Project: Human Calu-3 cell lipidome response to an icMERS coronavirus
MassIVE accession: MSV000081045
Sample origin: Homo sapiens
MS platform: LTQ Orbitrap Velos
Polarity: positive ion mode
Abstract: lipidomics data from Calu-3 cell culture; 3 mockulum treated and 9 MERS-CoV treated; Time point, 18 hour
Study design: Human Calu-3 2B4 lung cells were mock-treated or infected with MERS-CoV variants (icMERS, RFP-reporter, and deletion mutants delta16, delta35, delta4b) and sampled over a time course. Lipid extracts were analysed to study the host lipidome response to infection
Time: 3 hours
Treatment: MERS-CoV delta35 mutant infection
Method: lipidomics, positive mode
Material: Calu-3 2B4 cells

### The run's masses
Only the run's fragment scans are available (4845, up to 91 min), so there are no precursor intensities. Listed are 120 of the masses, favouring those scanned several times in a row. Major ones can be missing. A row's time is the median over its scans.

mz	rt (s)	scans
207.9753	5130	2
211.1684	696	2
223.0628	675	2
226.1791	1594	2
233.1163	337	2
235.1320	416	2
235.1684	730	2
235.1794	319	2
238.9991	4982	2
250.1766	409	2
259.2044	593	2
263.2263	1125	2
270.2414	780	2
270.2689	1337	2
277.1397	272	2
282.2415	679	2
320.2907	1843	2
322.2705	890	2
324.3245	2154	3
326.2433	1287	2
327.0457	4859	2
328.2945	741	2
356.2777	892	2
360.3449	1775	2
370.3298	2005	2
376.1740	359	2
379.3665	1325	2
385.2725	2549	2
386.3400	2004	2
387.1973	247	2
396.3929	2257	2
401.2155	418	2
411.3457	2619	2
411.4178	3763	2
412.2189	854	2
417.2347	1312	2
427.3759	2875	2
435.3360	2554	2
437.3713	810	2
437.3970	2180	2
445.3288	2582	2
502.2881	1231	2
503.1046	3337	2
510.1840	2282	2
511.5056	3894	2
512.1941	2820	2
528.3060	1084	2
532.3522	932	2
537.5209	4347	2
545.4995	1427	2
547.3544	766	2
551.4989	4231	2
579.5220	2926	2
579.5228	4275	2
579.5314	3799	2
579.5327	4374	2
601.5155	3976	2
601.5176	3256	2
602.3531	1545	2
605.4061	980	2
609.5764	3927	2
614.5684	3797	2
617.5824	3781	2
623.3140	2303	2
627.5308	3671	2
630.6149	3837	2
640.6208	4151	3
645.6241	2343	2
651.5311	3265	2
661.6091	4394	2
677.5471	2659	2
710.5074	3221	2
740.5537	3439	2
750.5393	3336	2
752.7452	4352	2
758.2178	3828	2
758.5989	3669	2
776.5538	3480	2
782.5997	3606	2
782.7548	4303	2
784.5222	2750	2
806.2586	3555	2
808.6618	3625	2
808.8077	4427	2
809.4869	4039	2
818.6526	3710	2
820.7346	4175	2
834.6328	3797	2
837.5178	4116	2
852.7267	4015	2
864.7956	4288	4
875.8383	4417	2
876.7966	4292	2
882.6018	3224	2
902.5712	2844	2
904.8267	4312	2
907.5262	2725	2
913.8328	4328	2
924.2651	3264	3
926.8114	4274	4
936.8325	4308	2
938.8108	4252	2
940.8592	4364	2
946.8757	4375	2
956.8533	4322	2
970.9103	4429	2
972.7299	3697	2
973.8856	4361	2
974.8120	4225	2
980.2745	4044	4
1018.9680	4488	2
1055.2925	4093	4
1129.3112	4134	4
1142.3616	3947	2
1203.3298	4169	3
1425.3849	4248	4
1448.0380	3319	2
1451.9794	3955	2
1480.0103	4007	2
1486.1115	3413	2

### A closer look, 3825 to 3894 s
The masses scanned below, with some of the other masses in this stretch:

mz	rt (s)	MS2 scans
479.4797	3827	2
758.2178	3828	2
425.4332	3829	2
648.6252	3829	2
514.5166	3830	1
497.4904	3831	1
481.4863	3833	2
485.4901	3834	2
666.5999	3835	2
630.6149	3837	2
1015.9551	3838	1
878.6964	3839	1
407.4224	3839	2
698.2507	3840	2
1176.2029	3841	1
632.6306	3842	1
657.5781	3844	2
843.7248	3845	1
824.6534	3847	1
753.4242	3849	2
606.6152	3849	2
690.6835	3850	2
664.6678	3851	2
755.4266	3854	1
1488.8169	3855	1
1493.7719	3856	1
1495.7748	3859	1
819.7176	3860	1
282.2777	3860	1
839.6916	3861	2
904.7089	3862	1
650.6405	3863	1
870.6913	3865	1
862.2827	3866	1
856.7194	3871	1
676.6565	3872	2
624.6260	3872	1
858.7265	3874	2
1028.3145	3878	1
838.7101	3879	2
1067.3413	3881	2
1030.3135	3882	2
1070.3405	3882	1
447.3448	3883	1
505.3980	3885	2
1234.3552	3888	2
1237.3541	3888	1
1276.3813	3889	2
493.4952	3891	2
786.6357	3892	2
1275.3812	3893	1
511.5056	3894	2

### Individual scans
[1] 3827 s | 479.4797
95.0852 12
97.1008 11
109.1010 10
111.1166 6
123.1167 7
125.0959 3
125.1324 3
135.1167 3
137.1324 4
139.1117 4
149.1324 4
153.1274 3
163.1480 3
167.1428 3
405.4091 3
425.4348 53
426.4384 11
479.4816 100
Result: Ion formula probably C32H63O2+.
Peak assignments: m/z 479.4816 C32H63O2+ (precursor); m/z 425.4348 C28H57O2+ (C4H6 lost); m/z 405.4091 C28H53O+ (C4H10O lost); m/z 167.1428 C11H19O+; m/z 163.1480 C12H19+; m/z 153.1274 C10H17O+; m/z 149.1324 C11H17+; m/z 139.1117 C9H15O+; m/z 137.1324 C10H17+; m/z 135.1167 C10H15+; m/z 125.1324 C9H17+; m/z 125.0959 C8H13O+; m/z 123.1167 C9H15+; m/z 111.1166 C8H15+; m/z 109.1010 C8H13+; m/z 97.1008 C7H13+; m/z 95.0852 C7H11+

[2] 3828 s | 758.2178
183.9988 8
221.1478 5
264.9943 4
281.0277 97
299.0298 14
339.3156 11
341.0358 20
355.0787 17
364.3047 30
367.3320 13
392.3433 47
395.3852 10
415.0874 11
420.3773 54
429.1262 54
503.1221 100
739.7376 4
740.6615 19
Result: Likely siloxane background ion. This scan alone may not settle the call.

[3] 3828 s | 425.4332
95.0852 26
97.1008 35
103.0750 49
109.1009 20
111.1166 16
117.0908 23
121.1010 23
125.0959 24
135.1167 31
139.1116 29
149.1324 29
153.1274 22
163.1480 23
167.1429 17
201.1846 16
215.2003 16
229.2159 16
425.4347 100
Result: Composition C28H57O2+; not identified further.
Peak assignments: m/z 425.4347 C28H57O2+ (precursor); m/z 229.2159 C14H29O2+; m/z 215.2003 C13H27O2+; m/z 201.1846 C12H25O2+; m/z 167.1429 C11H19O+; m/z 163.1480 C12H19+; m/z 153.1274 C10H17O+; m/z 149.1324 C11H17+; m/z 139.1116 C9H15O+; m/z 135.1167 C10H15+; m/z 125.0959 C8H13O+; m/z 121.1010 C9H13+; m/z 117.0908 C6H13O2+; m/z 111.1166 C8H15+; m/z 109.1009 C8H13+; m/z 103.0750 C5H11O2+; m/z 97.1008 C7H13+; m/z 95.0852 C7H11+

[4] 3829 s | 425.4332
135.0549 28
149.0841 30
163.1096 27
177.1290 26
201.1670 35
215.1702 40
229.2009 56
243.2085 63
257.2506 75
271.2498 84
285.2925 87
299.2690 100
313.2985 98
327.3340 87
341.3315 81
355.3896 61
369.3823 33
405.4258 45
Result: Ion formula probably C28H57O2+. Some main peaks are unassigned, so the spectrum may be mixed.

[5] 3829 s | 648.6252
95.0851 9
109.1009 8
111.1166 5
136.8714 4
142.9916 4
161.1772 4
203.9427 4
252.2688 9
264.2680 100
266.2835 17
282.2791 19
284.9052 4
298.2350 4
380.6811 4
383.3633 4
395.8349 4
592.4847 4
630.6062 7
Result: The fragments point to ceramide: Cer 18:1;O2/24:1, C42H81NO3, [M+H]+.
Peak assignments: m/z 282.2791 C18H36NO+; m/z 266.2835 C18H36N+; m/z 264.2680 C18H34N+; m/z 252.2688 C17H34N+; m/z 111.1166 C8H15+; m/z 109.1009 C8H13+; m/z 95.0851 C7H11+

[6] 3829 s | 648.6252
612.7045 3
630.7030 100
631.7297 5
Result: Composition C42H82NO3+; not identified further. This scan alone may not settle the call. Some main peaks are unassigned, so the spectrum may be mixed.

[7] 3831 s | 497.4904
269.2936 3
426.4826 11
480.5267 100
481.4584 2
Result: Ion formula probably C32H65O3+.

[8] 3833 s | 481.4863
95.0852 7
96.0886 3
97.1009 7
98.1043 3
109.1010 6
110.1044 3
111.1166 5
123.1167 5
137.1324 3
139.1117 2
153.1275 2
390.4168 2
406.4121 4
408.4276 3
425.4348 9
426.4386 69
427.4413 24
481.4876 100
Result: By mass alone: 123.1167 C9H15+, 111.1166 C8H15+, 109.1010 C8H13+, 97.1009 C7H13+, 95.0852 C7H11+.

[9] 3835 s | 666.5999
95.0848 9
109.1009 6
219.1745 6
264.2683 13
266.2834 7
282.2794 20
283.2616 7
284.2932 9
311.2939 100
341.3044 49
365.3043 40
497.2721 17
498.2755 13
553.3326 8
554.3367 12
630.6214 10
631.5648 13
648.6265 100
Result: DG 18:0_20:2, C41H76O5, [M+NH4]+; diacylglycerol by its class-specific fragments.
Peak assignments: m/z 631.5648 C41H75O4+ (H2O + NH3 lost); m/z 365.3043 C23H41O3+; m/z 341.3044 C21H41O3+; m/z 311.2939 C20H39O2+; m/z 283.2616 C18H35O2+; m/z 282.2794 C18H36NO+; m/z 266.2834 C18H36N+; m/z 264.2683 C18H34N+; m/z 219.1745 C15H23O+; m/z 109.1009 C8H13+; m/z 95.0848 C7H11+

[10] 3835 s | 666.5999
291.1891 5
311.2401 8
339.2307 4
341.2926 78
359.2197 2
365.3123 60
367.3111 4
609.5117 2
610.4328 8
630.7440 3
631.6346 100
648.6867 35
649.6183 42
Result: Composition C41H80NO5+; not identified further. This scan alone may not settle the call. Some main peaks are unassigned, so the spectrum may be mixed.

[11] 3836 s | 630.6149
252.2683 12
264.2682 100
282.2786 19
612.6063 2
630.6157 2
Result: Tentatively the lipid Cer 42:2;O2 (C42H81NO3, [M+H-H2O]+).
Peak assignments: m/z 630.6157 C42H80NO2+ (precursor); m/z 282.2786 C18H36NO+; m/z 264.2682 C18H34N+; m/z 252.2683 C17H34N+

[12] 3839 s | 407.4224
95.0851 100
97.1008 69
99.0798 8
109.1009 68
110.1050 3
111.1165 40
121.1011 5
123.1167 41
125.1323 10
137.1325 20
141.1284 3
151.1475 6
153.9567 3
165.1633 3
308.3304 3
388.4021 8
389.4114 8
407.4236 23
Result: Ion C28H55O+, likely [M+H]+ of C28H54O; structure open.
Peak assignments: m/z 407.4236 C28H55O+ (precursor); m/z 151.1475 C11H19+; m/z 137.1325 C10H17+; m/z 125.1323 C9H17+; m/z 123.1167 C9H15+; m/z 121.1011 C9H13+; m/z 111.1165 C8H15+; m/z 109.1009 C8H13+; m/z 99.0798 C6H11O+; m/z 97.1008 C7H13+; m/z 95.0851 C7H11+

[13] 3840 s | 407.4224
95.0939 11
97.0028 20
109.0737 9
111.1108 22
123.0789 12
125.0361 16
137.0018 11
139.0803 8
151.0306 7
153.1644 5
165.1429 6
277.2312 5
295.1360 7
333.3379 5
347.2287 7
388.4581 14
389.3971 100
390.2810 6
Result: Composition C28H55O+; not identified further. This scan alone may not settle the call. Some main peaks are unassigned, so the spectrum may be mixed.

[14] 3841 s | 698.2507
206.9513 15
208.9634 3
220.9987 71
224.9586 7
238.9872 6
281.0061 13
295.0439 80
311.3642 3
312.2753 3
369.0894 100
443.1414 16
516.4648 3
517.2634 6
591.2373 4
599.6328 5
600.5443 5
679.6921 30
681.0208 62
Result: Likely siloxane background ion. This scan alone may not settle the call.

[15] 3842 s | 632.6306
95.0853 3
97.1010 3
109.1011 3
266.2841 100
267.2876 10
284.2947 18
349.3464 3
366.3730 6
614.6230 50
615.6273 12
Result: Composition C42H82NO2+; not identified further.
Peak assignments: m/z 614.6230 C42H80NO+ (H2O lost); m/z 366.3730 C24H48NO+; m/z 284.2947 C18H38NO+; m/z 266.2841 C18H36N+

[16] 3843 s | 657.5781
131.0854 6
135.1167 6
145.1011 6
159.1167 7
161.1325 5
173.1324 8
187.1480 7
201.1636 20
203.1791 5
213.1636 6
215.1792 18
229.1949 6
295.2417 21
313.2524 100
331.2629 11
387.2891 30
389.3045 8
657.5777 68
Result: Composition C43H77O4+; not identified further.
Peak assignments: m/z 657.5777 C43H77O4+ (precursor); m/z 389.3045 C25H41O3+; m/z 387.2891 C25H39O3+; m/z 331.2629 C22H35O2+; m/z 313.2524 C22H33O+; m/z 295.2417 C22H31+; m/z 229.1949 C17H25+; m/z 215.1792 C16H23+; m/z 213.1636 C16H21+; m/z 203.1791 C15H23+; m/z 201.1636 C15H21+; m/z 187.1480 C14H19+; m/z 173.1324 C13H17+; m/z 161.1325 C12H17+; m/z 159.1167 C12H15+; m/z 145.1011 C11H13+; m/z 135.1167 C10H15+; m/z 131.0854 C10H11+

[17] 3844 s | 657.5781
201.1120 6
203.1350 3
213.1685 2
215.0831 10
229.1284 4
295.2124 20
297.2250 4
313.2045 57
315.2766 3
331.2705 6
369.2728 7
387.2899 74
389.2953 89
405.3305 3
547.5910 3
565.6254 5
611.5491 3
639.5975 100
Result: Composition C43H77O4+; not identified further. This scan alone may not settle the call. Some main peaks are unassigned, so the spectrum may be mixed.

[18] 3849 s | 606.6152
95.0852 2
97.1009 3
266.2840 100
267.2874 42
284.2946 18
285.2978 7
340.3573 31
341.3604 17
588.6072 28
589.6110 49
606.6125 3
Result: Ion C40H80NO2+, likely [M+H]+ of C40H79NO2; structure open.
Peak assignments: m/z 606.6125 C40H80NO2+ (precursor); m/z 588.6072 C40H78NO+ (H2O lost); m/z 340.3573 C22H46NO+; m/z 284.2946 C18H38NO+; m/z 266.2840 C18H36N+

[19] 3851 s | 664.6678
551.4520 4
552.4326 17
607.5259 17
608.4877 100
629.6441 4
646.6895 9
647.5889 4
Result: Likely inorganic or metal-containing ion. This scan alone may not settle the call.

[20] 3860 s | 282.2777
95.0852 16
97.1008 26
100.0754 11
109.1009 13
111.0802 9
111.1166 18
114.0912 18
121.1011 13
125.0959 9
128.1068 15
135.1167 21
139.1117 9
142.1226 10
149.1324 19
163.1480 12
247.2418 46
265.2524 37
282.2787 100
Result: [M+H]+ of FA 18:1 amide, C18H35NO; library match, given at the level the spectrum supports.
Peak assignments: m/z 282.2787 C18H36NO+ (precursor); m/z 265.2524 C18H33O+ (NH3 lost); m/z 247.2418 C18H31+ (H2O + NH3 lost); m/z 149.1324 C11H17+; m/z 142.1226 C8H16NO+; m/z 139.1117 C9H15O+; m/z 135.1167 C10H15+; m/z 128.1068 C7H14NO+; m/z 125.0959 C8H13O+; m/z 121.1011 C9H13+; m/z 114.0912 C6H12NO+; m/z 111.1166 C8H15+; m/z 111.0802 C7H11O+; m/z 109.1009 C8H13+; m/z 100.0754 C5H10NO+; m/z 97.1008 C7H13+; m/z 95.0852 C7H11+

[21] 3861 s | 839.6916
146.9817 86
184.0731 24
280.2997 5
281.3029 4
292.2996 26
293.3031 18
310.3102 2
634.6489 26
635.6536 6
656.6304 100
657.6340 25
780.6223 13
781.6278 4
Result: Ion C47H97N2NaO6P+, likely [M+Na]+ of C47H97N2O6P; structure open. Likely class: Sphingolipids.
Peak assignments: m/z 780.6223 C44H88NNaO6P+ (C3H9N lost); m/z 656.6304 C42H83NNaO2+; m/z 634.6489 C42H84NO2+; m/z 292.2996 C20H38N+; m/z 280.2997 C19H38N+; m/z 146.9817 C2H5NaO4P+

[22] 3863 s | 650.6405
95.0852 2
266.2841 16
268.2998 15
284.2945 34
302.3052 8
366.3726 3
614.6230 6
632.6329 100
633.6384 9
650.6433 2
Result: Tentatively the lipid Cer 42:1;O2 (C42H83NO3, [M+H]+).
Peak assignments: m/z 650.6433 C42H84NO3+ (precursor); m/z 632.6329 C42H82NO2+ (H2O lost); m/z 614.6230 C42H80NO+ (2 H2O lost); m/z 302.3052 C18H40NO2+; m/z 284.2945 C18H38NO+; m/z 268.2998 C18H38N+; m/z 266.2841 C18H36N+

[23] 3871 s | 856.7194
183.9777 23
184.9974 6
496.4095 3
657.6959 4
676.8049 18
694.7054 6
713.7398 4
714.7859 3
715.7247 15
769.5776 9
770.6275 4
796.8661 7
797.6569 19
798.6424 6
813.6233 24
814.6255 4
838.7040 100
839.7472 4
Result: Ion formula probably C50H98NO9+. This scan alone may not settle the call.

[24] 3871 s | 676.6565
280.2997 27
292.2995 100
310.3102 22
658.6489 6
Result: Ion C44H86NO3+, likely [M+H]+ of C44H85NO3; structure open.
Peak assignments: m/z 658.6489 C44H84NO2+ (H2O lost); m/z 310.3102 C20H40NO+; m/z 292.2995 C20H38N+; m/z 280.2997 C19H38N+

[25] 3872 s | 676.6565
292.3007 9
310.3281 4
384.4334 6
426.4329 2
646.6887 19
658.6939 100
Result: Likely inorganic or metal-containing ion. This scan alone may not settle the call.

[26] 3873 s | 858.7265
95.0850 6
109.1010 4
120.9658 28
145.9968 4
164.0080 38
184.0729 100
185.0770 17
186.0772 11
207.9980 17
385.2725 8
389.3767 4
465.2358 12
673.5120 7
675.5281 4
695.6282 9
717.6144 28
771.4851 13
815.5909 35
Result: Tentatively the lipid PC O-42:1 (C50H100NO7P, [M+H]+).

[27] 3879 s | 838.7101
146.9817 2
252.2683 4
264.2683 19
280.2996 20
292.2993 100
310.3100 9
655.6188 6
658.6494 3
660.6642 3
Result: Ion C50H96NO8+, likely [M+H]+ of C50H95NO8; structure open. Likely class: Sphingolipids.
Peak assignments: m/z 310.3100 C20H40NO+; m/z 292.2993 C20H38N+; m/z 280.2996 C19H38N+; m/z 264.2683 C18H34N+

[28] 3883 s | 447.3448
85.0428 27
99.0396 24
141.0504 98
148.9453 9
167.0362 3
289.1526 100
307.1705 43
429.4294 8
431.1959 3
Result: Ion formula probably C28H47O4+. This scan alone may not settle the call. Some main peaks are unassigned, so the spectrum may be mixed.

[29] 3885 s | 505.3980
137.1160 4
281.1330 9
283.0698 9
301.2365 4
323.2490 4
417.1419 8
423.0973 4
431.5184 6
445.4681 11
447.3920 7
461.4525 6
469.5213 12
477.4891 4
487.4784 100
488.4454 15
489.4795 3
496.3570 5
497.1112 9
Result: Ion formula probably C30H53N2O4+. This scan alone may not settle the call.

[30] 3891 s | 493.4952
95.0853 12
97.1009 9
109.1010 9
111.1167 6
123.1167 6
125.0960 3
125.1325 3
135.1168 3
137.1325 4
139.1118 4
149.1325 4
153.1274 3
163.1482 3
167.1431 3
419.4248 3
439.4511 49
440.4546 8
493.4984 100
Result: Ion formula probably C33H65O2+. This scan alone may not settle the call.
Peak assignments: m/z 493.4984 C33H65O2+ (precursor); m/z 439.4511 C29H59O2+ (C4H6 lost); m/z 419.4248 C29H55O+ (C4H10O lost); m/z 167.1431 C11H19O+; m/z 163.1482 C12H19+; m/z 153.1274 C10H17O+; m/z 149.1325 C11H17+; m/z 139.1118 C9H15O+; m/z 137.1325 C10H17+; m/z 135.1168 C10H15+; m/z 125.1325 C9H17+; m/z 125.0960 C8H13O+; m/z 123.1167 C9H15+; m/z 111.1167 C8H15+; m/z 109.1010 C8H13+; m/z 97.1009 C7H13+; m/z 95.0853 C7H11+

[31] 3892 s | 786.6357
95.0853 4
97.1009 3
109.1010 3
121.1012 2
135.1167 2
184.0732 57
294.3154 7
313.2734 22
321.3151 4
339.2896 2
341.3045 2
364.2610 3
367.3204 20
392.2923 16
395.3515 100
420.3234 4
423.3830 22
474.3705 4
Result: Composition C45H89NO7P+; not identified further. Likely class: Glycerophospholipids.
Peak assignments: m/z 474.3705 C26H53NO4P+; m/z 423.3830 C27H51O3+; m/z 395.3515 C25H47O3+; m/z 392.2923 C20H43NO4P+; m/z 367.3204 C23H43O3+; m/z 313.2734 C19H37O3+; m/z 294.3154 C20H40N+; m/z 184.0732 C5H15NO4P+

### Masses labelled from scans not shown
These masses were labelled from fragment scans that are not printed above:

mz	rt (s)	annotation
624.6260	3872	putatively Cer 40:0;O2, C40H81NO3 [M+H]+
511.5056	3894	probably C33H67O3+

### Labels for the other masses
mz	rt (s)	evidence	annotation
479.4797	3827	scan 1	tentatively C32H63O2+
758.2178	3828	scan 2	probably a siloxane background ion
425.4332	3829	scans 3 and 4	C28H57O2+
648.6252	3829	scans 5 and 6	Cer 18:1;O2/24:1, C42H81NO3 [M+H]+
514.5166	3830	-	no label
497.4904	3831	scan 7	tentatively C32H65O3+
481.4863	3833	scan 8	no label
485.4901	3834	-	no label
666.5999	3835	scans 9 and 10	DG 18:0_20:2, C41H76O5 [M+NH4]+
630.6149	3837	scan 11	tentatively Cer 42:2;O2, C42H81NO3 [M+H-H2O]+
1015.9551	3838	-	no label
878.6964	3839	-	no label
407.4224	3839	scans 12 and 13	probably C28H54O [M+H]+
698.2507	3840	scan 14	probably a siloxane background ion
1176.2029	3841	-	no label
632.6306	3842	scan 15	C42H82NO2+
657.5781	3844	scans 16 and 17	C43H77O4+
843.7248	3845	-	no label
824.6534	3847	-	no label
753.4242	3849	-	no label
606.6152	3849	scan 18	probably C40H79NO2 [M+H]+
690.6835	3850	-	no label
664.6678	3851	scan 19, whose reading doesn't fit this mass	no label
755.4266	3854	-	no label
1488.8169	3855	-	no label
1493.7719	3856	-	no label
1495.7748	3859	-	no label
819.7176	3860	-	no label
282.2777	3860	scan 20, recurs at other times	putatively FA 18:1 amide, C18H35NO [M+H]+, usually a lab contaminant (perhaps background, or a peak's tail)
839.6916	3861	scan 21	probably C47H97N2O6P [M+Na]+
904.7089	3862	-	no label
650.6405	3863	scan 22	tentatively Cer 42:1;O2, C42H83NO3 [M+H]+
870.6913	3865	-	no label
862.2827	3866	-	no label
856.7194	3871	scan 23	tentatively C50H98NO9+
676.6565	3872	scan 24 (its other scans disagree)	probably C44H85NO3 [M+H]+
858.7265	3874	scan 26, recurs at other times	tentatively PC O-42:1, C50H100NO7P [M+H]+ (perhaps background, or a peak's tail)
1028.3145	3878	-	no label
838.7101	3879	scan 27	probably C50H95NO8 [M+H]+
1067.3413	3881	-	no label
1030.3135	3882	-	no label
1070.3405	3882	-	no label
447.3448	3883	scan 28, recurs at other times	tentatively C28H47O4+ (the spectrum may be mixed) (perhaps background, or a peak's tail)
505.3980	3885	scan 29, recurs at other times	tentatively C30H53N2O4+ (perhaps background, or a peak's tail)
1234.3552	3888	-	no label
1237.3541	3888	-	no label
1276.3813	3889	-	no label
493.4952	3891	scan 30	tentatively C33H65O2+
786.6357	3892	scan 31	C45H89NO7P+
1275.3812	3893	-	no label